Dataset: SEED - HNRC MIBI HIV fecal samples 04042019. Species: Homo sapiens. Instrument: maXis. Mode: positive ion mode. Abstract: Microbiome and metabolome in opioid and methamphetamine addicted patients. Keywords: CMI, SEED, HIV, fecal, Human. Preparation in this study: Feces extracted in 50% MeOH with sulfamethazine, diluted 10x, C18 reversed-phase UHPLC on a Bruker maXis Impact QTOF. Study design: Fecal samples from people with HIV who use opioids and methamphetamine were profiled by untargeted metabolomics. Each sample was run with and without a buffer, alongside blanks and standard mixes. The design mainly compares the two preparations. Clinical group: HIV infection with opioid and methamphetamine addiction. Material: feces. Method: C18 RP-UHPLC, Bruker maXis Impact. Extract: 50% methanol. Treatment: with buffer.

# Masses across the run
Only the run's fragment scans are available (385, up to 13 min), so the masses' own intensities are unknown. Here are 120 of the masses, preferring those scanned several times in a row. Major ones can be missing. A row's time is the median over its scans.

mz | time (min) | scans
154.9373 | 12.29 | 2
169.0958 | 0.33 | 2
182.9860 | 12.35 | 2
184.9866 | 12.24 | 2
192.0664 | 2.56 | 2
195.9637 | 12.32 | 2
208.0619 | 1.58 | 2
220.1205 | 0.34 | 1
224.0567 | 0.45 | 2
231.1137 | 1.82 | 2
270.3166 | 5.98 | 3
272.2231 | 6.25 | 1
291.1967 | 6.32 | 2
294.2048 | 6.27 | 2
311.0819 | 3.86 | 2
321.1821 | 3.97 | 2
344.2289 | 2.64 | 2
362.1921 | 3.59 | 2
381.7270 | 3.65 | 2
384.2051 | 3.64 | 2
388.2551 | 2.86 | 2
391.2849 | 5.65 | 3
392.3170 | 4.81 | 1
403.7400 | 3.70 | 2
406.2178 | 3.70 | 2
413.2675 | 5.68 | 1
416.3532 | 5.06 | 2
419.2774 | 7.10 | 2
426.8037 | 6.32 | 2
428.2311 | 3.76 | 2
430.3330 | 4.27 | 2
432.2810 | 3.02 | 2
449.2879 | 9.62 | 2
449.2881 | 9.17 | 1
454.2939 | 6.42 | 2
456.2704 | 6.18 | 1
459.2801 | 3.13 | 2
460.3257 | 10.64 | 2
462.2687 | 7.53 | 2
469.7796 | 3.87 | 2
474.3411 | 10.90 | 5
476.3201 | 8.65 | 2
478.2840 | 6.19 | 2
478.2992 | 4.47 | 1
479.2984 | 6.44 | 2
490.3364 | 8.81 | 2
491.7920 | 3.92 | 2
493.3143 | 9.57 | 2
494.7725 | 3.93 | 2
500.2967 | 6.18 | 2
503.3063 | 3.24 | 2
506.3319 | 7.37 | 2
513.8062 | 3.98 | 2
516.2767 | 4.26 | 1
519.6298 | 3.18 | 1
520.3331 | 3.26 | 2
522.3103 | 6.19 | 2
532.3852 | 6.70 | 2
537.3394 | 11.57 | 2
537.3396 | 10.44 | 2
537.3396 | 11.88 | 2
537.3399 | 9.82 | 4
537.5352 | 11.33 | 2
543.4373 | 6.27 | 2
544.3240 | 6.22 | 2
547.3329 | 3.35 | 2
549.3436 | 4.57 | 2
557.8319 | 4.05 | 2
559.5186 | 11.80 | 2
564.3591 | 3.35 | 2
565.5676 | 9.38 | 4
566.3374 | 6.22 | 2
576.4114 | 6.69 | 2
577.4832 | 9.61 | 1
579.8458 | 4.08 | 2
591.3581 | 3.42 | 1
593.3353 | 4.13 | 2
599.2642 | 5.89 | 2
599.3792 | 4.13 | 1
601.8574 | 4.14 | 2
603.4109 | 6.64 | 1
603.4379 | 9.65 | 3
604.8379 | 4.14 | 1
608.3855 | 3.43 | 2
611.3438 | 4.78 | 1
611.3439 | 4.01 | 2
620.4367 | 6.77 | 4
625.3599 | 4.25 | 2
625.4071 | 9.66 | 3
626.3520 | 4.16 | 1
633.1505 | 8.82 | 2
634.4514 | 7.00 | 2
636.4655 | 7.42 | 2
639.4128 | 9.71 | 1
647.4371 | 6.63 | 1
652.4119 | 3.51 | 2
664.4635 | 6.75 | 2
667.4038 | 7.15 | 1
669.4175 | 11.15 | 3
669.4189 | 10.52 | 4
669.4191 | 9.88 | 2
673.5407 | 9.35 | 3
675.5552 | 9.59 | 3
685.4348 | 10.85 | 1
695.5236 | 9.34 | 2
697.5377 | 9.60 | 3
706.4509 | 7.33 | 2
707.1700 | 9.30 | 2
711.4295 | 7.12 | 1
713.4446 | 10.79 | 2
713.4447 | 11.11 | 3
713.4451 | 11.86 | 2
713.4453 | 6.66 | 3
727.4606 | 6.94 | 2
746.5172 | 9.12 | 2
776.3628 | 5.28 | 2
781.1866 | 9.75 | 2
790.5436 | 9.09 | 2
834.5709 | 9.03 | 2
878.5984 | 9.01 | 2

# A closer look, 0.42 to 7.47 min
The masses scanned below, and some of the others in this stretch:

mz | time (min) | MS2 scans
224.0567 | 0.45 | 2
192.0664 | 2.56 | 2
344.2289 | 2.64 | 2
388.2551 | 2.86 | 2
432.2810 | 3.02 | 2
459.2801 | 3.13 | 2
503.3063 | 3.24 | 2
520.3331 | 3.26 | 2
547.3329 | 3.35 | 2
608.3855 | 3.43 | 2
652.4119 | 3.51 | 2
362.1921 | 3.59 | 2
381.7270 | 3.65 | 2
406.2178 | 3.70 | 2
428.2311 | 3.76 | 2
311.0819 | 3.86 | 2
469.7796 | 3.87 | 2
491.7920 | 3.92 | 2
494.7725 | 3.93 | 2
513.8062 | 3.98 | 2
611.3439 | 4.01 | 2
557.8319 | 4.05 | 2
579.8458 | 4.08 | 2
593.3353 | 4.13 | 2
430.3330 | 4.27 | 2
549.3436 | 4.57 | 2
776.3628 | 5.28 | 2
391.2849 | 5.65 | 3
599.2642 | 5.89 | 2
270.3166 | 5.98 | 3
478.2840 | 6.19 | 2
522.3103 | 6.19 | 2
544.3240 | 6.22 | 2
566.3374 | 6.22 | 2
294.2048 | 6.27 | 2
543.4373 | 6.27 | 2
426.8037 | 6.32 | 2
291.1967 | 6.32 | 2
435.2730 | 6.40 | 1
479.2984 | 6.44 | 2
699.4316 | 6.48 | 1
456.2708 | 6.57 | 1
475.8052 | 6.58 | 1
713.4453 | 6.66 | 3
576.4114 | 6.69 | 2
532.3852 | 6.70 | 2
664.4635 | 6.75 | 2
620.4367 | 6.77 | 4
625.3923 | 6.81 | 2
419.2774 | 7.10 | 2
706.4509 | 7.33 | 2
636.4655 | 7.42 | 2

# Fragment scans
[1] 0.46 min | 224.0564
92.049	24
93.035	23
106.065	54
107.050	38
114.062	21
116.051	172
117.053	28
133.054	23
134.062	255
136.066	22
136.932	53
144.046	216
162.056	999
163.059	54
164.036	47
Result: Best formula C10H9NO5 as [M+H]+; not identified further.
Annotated peaks: 164.036: C8H6NO3+; 162.056: C9H8NO2+; 144.046: C9H6NO+; 134.062: C8H8NO+; 116.051: C8H6N+; 106.065: C7H8N+

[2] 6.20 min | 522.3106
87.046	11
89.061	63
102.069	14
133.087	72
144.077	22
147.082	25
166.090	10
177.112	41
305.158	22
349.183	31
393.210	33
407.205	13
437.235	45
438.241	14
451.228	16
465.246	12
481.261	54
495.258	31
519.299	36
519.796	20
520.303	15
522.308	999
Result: Fragments with one fitting formula: 89.061 C4H9O2+, 87.046 C4H7O2+.

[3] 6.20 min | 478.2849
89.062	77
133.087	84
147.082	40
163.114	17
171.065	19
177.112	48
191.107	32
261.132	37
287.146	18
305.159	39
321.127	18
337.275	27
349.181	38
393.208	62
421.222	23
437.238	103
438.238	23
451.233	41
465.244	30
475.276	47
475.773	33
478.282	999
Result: Fragments with one fitting formula: 89.062 C4H9O2+.

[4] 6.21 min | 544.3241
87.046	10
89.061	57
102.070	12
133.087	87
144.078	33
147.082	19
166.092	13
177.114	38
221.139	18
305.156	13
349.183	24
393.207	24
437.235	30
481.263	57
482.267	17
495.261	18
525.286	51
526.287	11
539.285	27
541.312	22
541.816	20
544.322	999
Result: Fragments with one fitting formula: 89.061 C4H9O2+, 87.046 C4H7O2+.

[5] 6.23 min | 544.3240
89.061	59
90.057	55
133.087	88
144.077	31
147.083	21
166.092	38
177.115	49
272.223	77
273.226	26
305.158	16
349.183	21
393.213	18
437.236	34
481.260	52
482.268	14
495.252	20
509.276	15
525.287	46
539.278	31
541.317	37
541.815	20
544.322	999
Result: Fragments with one fitting formula: 90.057 C3H8NO2+, 89.061 C4H9O2+.

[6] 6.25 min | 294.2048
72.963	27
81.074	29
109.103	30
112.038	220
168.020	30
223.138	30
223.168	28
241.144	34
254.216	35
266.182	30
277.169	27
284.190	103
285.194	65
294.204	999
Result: [M+Na]+ of C15H29NO3; probably N-Dodecanoyl-N-methylglycine, CCCCCCCCCCCC(=O)N(C)CC(=O)O or a near isomer.

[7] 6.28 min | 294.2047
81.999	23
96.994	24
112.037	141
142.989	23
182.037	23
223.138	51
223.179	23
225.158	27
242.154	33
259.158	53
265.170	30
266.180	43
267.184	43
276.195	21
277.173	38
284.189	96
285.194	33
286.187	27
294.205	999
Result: [M+Na]+ of C15H29NO3; probably N-Dodecanoyl-N-methylglycine, CCCCCCCCCCCC(=O)N(C)CC(=O)O or a near isomer.

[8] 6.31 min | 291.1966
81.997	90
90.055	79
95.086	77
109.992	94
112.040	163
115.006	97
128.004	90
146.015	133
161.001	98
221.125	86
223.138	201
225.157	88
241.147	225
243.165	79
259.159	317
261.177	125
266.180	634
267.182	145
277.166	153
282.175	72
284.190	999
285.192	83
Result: Fragments with one fitting formula: 90.055 C3H8NO2+.

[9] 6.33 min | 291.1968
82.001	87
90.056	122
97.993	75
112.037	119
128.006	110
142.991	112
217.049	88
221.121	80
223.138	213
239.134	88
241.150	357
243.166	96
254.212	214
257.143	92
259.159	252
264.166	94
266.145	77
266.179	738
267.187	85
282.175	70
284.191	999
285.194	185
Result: Fragments with one fitting formula: 90.056 C3H8NO2+.

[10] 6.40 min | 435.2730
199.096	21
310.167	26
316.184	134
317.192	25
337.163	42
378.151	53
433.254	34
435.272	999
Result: Likely formula C23H40O6 ([M+Na]+, ion C23H40NaO6+). This ion alone may not settle the call.
Annotated peaks: 435.272: precursor; 337.163: C16H26NaO6+; 199.096: C8H16NaO4+

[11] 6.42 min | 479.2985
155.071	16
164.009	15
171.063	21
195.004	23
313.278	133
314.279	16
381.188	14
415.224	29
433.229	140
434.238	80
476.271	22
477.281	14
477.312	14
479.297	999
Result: Ion formula probably C25H44NaO7+. This ion alone may not settle the call.

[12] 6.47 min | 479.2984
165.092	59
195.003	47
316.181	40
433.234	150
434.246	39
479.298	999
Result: Composition C25H44NaO7+; not identified further. This ion alone may not settle the call.

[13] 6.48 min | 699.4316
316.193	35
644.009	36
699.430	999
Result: Composition C35H64NaO12+; not identified further. This ion alone may not settle the call.

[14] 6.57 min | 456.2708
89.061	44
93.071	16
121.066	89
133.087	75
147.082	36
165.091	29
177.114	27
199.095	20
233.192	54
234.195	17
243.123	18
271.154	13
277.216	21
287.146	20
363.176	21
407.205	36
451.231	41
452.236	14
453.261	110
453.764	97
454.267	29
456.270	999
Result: Fragments with one fitting formula: 93.071 C7H9+, 89.061 C4H9O2+.

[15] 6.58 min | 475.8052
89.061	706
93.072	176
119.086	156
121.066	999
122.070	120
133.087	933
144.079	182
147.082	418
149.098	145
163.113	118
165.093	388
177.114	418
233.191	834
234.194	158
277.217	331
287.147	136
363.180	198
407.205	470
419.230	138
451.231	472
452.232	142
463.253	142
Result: Fragments with one fitting formula: 93.072 C7H9+, 89.061 C4H9O2+.

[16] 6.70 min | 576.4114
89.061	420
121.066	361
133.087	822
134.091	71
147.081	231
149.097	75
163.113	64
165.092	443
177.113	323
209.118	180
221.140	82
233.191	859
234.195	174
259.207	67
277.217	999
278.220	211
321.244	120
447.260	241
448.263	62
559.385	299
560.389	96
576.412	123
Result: [M+NH4]+ of C30H54O9; best candidate, uncertain: Anapoe-X-114, CC(C)(C)CC(C)(C)c1ccc(OCCOCCOCCOCCOCCOCCOCCOCCO)cc1. Likely class: Benzene and substituted derivatives.
Annotated peaks: 576.412: precursor; 559.385: C30H55O9+; 447.260: C22H39O9+; 277.217: C18H29O2+; 259.207: C18H27O+; 233.191: C16H25O+; 221.140: C10H21O5+; 209.118: C12H17O3+; 177.113: C8H17O4+; 165.092: C10H13O2+; 163.113: C11H15O+; 149.097: C10H13O+; 147.081: C10H11O+; 133.087: C6H13O3+; 121.066: C8H9O+; 89.061: C4H9O2+
Structure candidates for C30H54O9 [M+NH4]+, most likely first: 0.59 Anapoe-X-114, CC(C)(C)CC(C)(C)c1ccc(OCCOCCOCCOCCOCCOCCOCCOCCO)cc1; 0.41 something else

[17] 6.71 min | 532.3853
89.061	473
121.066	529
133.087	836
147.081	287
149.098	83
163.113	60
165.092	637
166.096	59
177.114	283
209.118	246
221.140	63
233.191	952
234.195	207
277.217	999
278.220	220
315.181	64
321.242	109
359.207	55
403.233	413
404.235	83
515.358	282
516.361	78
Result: Likely CC(C)(C)CC(C)(C)c1ccc(OCCOCCOCCOCCOCCOCCOCCO)cc1 (C28H50O8, [M+NH4]+). Likely class: Benzene and substituted derivatives.
Annotated peaks: 515.358: C28H51O8+; 403.233: C20H35O8+; 359.207: C18H31O7+; 315.181: C16H27O6+; 277.217: C18H29O2+; 233.191: C16H25O+; 209.118: C12H17O3+; 165.092: C10H13O2+; 163.113: C11H15O+; 149.098: C10H13O+; 147.081: C10H11O+; 121.066: C8H9O+
Structure candidates for C28H50O8 [M+NH4]+, most likely first: 0.76 CC(C)(C)CC(C)(C)c1ccc(OCCOCCOCCOCCOCCOCCOCCO)cc1; 0.24 something else

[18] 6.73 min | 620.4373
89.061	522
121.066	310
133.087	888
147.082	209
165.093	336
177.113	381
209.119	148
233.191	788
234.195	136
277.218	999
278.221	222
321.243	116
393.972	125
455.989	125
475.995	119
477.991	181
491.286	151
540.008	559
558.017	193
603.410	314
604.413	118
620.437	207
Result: Tentatively CCCCCCCCc1ccc(OCCOCCOCCOCCOCCOCCOCCOCCOCCO)cc1 or a related isomer (C32H58O10, [M+NH4]+).
Annotated peaks: 620.437: precursor; 603.410: C32H59O10+; 491.286: C24H43O10+; 321.243: C20H33O3+; 277.218: C18H29O2+; 233.191: C16H25O+; 209.119: C12H17O3+; 177.113: C8H17O4+; 165.093: C10H13O2+; 147.082: C10H11O+; 133.087: C6H13O3+; 121.066: C8H9O+; 89.061: C4H9O2+

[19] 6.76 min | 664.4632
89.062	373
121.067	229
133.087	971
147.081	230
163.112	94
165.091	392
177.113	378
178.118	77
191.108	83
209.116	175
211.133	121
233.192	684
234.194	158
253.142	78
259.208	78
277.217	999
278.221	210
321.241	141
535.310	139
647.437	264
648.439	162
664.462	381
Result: [M+NH4]+ of C34H62O11; best candidate, uncertain: Oxtoxynol-10, CC(C)(C)CC(C)(C)c1ccc(OCCOCCOCCOCCOCCOCCOCCOCCOCCOCCO)cc1. Likely class: Benzene and substituted derivatives.
Annotated peaks: 664.462: precursor; 648.439: C33H62NO11+; 647.437: C34H63O11+; 277.217: C18H29O2+; 259.208: C18H27O+; 233.192: C16H25O+; 211.133: C12H19O3+; 191.108: C12H15O2+; 177.113: C8H17O4+; 165.091: C10H13O2+; 163.112: C11H15O+; 147.081: C10H11O+; 133.087: C6H13O3+; 121.067: C8H9O+; 89.062: C4H9O2+
Structure candidates for C34H62O11 [M+NH4]+, most likely first: 0.57 Oxtoxynol-10, CC(C)(C)CC(C)(C)c1ccc(OCCOCCOCCOCCOCCOCCOCCOCCOCCOCCO)cc1; 0.10 CCCCCCCCc1ccc(OCCOCCOCCOCCOCCOCCOCCOCCOCCOCCO)cc1; 0.04 CCCCCC(C)(C)c1ccc(OCCOCCOCCOCCOCCOCCOCCOCCOCCOCCO)cc1; 0.29 something else

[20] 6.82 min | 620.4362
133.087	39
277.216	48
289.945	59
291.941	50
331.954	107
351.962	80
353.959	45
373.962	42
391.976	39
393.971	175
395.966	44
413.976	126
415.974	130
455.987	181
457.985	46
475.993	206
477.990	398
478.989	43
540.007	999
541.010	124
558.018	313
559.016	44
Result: Composition C32H62NO10+; not identified further. This scan alone may not settle the call. Much of the strong signal is not assigned to this ion.

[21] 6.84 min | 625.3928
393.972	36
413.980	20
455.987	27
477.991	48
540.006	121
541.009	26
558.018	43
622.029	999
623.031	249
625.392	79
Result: Composition C32H58NaO10+; not identified further. This ion alone may not settle the call. Much of the strong signal is not assigned to this ion.

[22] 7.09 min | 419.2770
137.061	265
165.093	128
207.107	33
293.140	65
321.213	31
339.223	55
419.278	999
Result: Likely formula C23H40O5 ([M+Na]+, ion C23H40NaO5+). This ion alone may not settle the call.
Annotated peaks: 419.278: precursor; 293.140: C14H22NaO5+; 165.093: C10H13O2+; 137.061: C8H9O2+

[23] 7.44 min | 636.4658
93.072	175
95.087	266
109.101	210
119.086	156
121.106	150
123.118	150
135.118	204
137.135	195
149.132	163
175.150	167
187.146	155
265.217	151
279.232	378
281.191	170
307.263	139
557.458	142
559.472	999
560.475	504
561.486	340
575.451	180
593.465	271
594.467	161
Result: Neutral losses: HNCO to 593.465. Fragments with one fitting formula: 135.118 C10H15+, 123.118 C9H15+, 95.087 C7H11+, 93.072 C7H9+.

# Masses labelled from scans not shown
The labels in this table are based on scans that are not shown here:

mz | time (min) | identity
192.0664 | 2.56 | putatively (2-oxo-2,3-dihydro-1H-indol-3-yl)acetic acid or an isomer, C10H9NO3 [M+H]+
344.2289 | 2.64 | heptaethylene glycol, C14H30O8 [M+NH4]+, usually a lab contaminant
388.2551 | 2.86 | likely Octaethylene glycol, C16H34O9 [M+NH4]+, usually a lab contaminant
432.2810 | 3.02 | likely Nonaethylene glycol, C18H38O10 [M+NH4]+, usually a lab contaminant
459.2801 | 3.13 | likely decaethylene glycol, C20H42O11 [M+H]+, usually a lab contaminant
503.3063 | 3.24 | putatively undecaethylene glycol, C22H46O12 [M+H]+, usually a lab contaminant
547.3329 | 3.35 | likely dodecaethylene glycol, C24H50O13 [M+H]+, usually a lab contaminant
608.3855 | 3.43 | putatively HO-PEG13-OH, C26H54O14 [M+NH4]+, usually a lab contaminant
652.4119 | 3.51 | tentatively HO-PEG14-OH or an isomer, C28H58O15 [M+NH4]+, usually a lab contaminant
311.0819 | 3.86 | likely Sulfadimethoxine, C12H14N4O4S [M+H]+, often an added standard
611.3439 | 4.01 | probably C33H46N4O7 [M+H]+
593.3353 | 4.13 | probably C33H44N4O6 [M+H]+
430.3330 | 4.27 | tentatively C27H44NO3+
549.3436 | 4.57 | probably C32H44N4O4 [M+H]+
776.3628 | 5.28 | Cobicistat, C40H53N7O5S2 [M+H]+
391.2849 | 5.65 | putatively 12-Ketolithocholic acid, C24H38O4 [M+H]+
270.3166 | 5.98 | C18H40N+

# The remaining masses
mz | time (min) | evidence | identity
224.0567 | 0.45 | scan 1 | probably C10H9NO5 [M+H]+
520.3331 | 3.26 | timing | probably [M+NH4]+ of the molecule that gives 503.3063 (putatively undecaethylene glycol), usually a lab contaminant
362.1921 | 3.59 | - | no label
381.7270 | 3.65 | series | probably an ethoxylated polymer, in a series 44.026 Da apart in neutral mass
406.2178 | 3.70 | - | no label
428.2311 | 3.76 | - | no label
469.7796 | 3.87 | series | probably an ethoxylated polymer, in a series 44.026 Da apart in neutral mass
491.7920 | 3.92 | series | probably an ethoxylated polymer, in a series 44.026 Da apart in neutral mass
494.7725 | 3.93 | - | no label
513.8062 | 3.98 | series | probably an ethoxylated polymer, in a series 44.026 Da apart in neutral mass
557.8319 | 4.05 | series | probably an ethoxylated polymer, in a series 44.026 Da apart in neutral mass
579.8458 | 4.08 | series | probably an ethoxylated polymer, in a series 44.026 Da apart in neutral mass
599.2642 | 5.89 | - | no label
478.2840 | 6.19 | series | probably an ethoxylated polymer, in a series 44.026 Da apart in neutral mass
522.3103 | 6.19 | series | probably an ethoxylated polymer, in a series 44.026 Da apart in neutral mass
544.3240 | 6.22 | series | probably an ethoxylated polymer, in a series 44.026 Da apart in neutral mass
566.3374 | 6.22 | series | probably an ethoxylated polymer, in a series 44.026 Da apart in neutral mass
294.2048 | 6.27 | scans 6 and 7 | likely N-Dodecanoyl-N-methylglycine or an isomer, C15H29NO3 [M+Na]+, usually a lab contaminant
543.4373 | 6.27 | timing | probably [2M+H]+ of the molecule that gives 294.2048 (likely N-Dodecanoyl-N-methylglycine or an isomer), usually a lab contaminant
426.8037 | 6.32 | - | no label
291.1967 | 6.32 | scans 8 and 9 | no label
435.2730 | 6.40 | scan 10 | probably C23H40O6 [M+Na]+
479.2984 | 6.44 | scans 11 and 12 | tentatively C25H44NaO7+
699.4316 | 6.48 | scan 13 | probably C35H64NaO12+
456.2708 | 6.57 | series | probably an ethoxylated polymer, in a series 44.026 Da apart in neutral mass
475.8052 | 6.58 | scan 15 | no label
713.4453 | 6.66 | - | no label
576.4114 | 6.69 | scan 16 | tentatively Anapoe-X-114, C30H54O9 [M+NH4]+, usually a lab contaminant
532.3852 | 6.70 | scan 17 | likely CC(C)(C)CC(C)(C)c1ccc(OCCOCCOCCOCCOCCOCCOCCO)cc1, C28H50O8 [M+NH4]+, usually a lab contaminant
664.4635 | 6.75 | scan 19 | tentatively Oxtoxynol-10, C34H62O11 [M+NH4]+, usually a lab contaminant
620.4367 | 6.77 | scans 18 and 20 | tentatively CCCCCCCCc1ccc(OCCOCCOCCOCCOCCOCCOCCOCCOCCO)cc1 or an isomer, C32H58O10 [M+NH4]+, usually a lab contaminant
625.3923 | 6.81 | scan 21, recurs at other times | probably C32H58NaO10+ (the spectrum may be mixed) (perhaps background, or a peak's tail)
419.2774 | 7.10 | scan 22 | probably C23H40O5 [M+Na]+
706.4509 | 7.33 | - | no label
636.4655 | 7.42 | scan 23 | no label

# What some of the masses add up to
- At 3.24 min, 2 masses probably come from one molecule, putatively undecaethylene glycol (C22H46O12), usually a lab contaminant: 503.3063 [M+H]+ and 520.3331 [M+NH4]+.
- At 6.27 min, 2 masses probably come from one molecule, likely N-Dodecanoyl-N-methylglycine or an isomer (C15H29NO3), usually a lab contaminant: 294.2048 [M+Na]+ and 543.4373 [2M+H]+.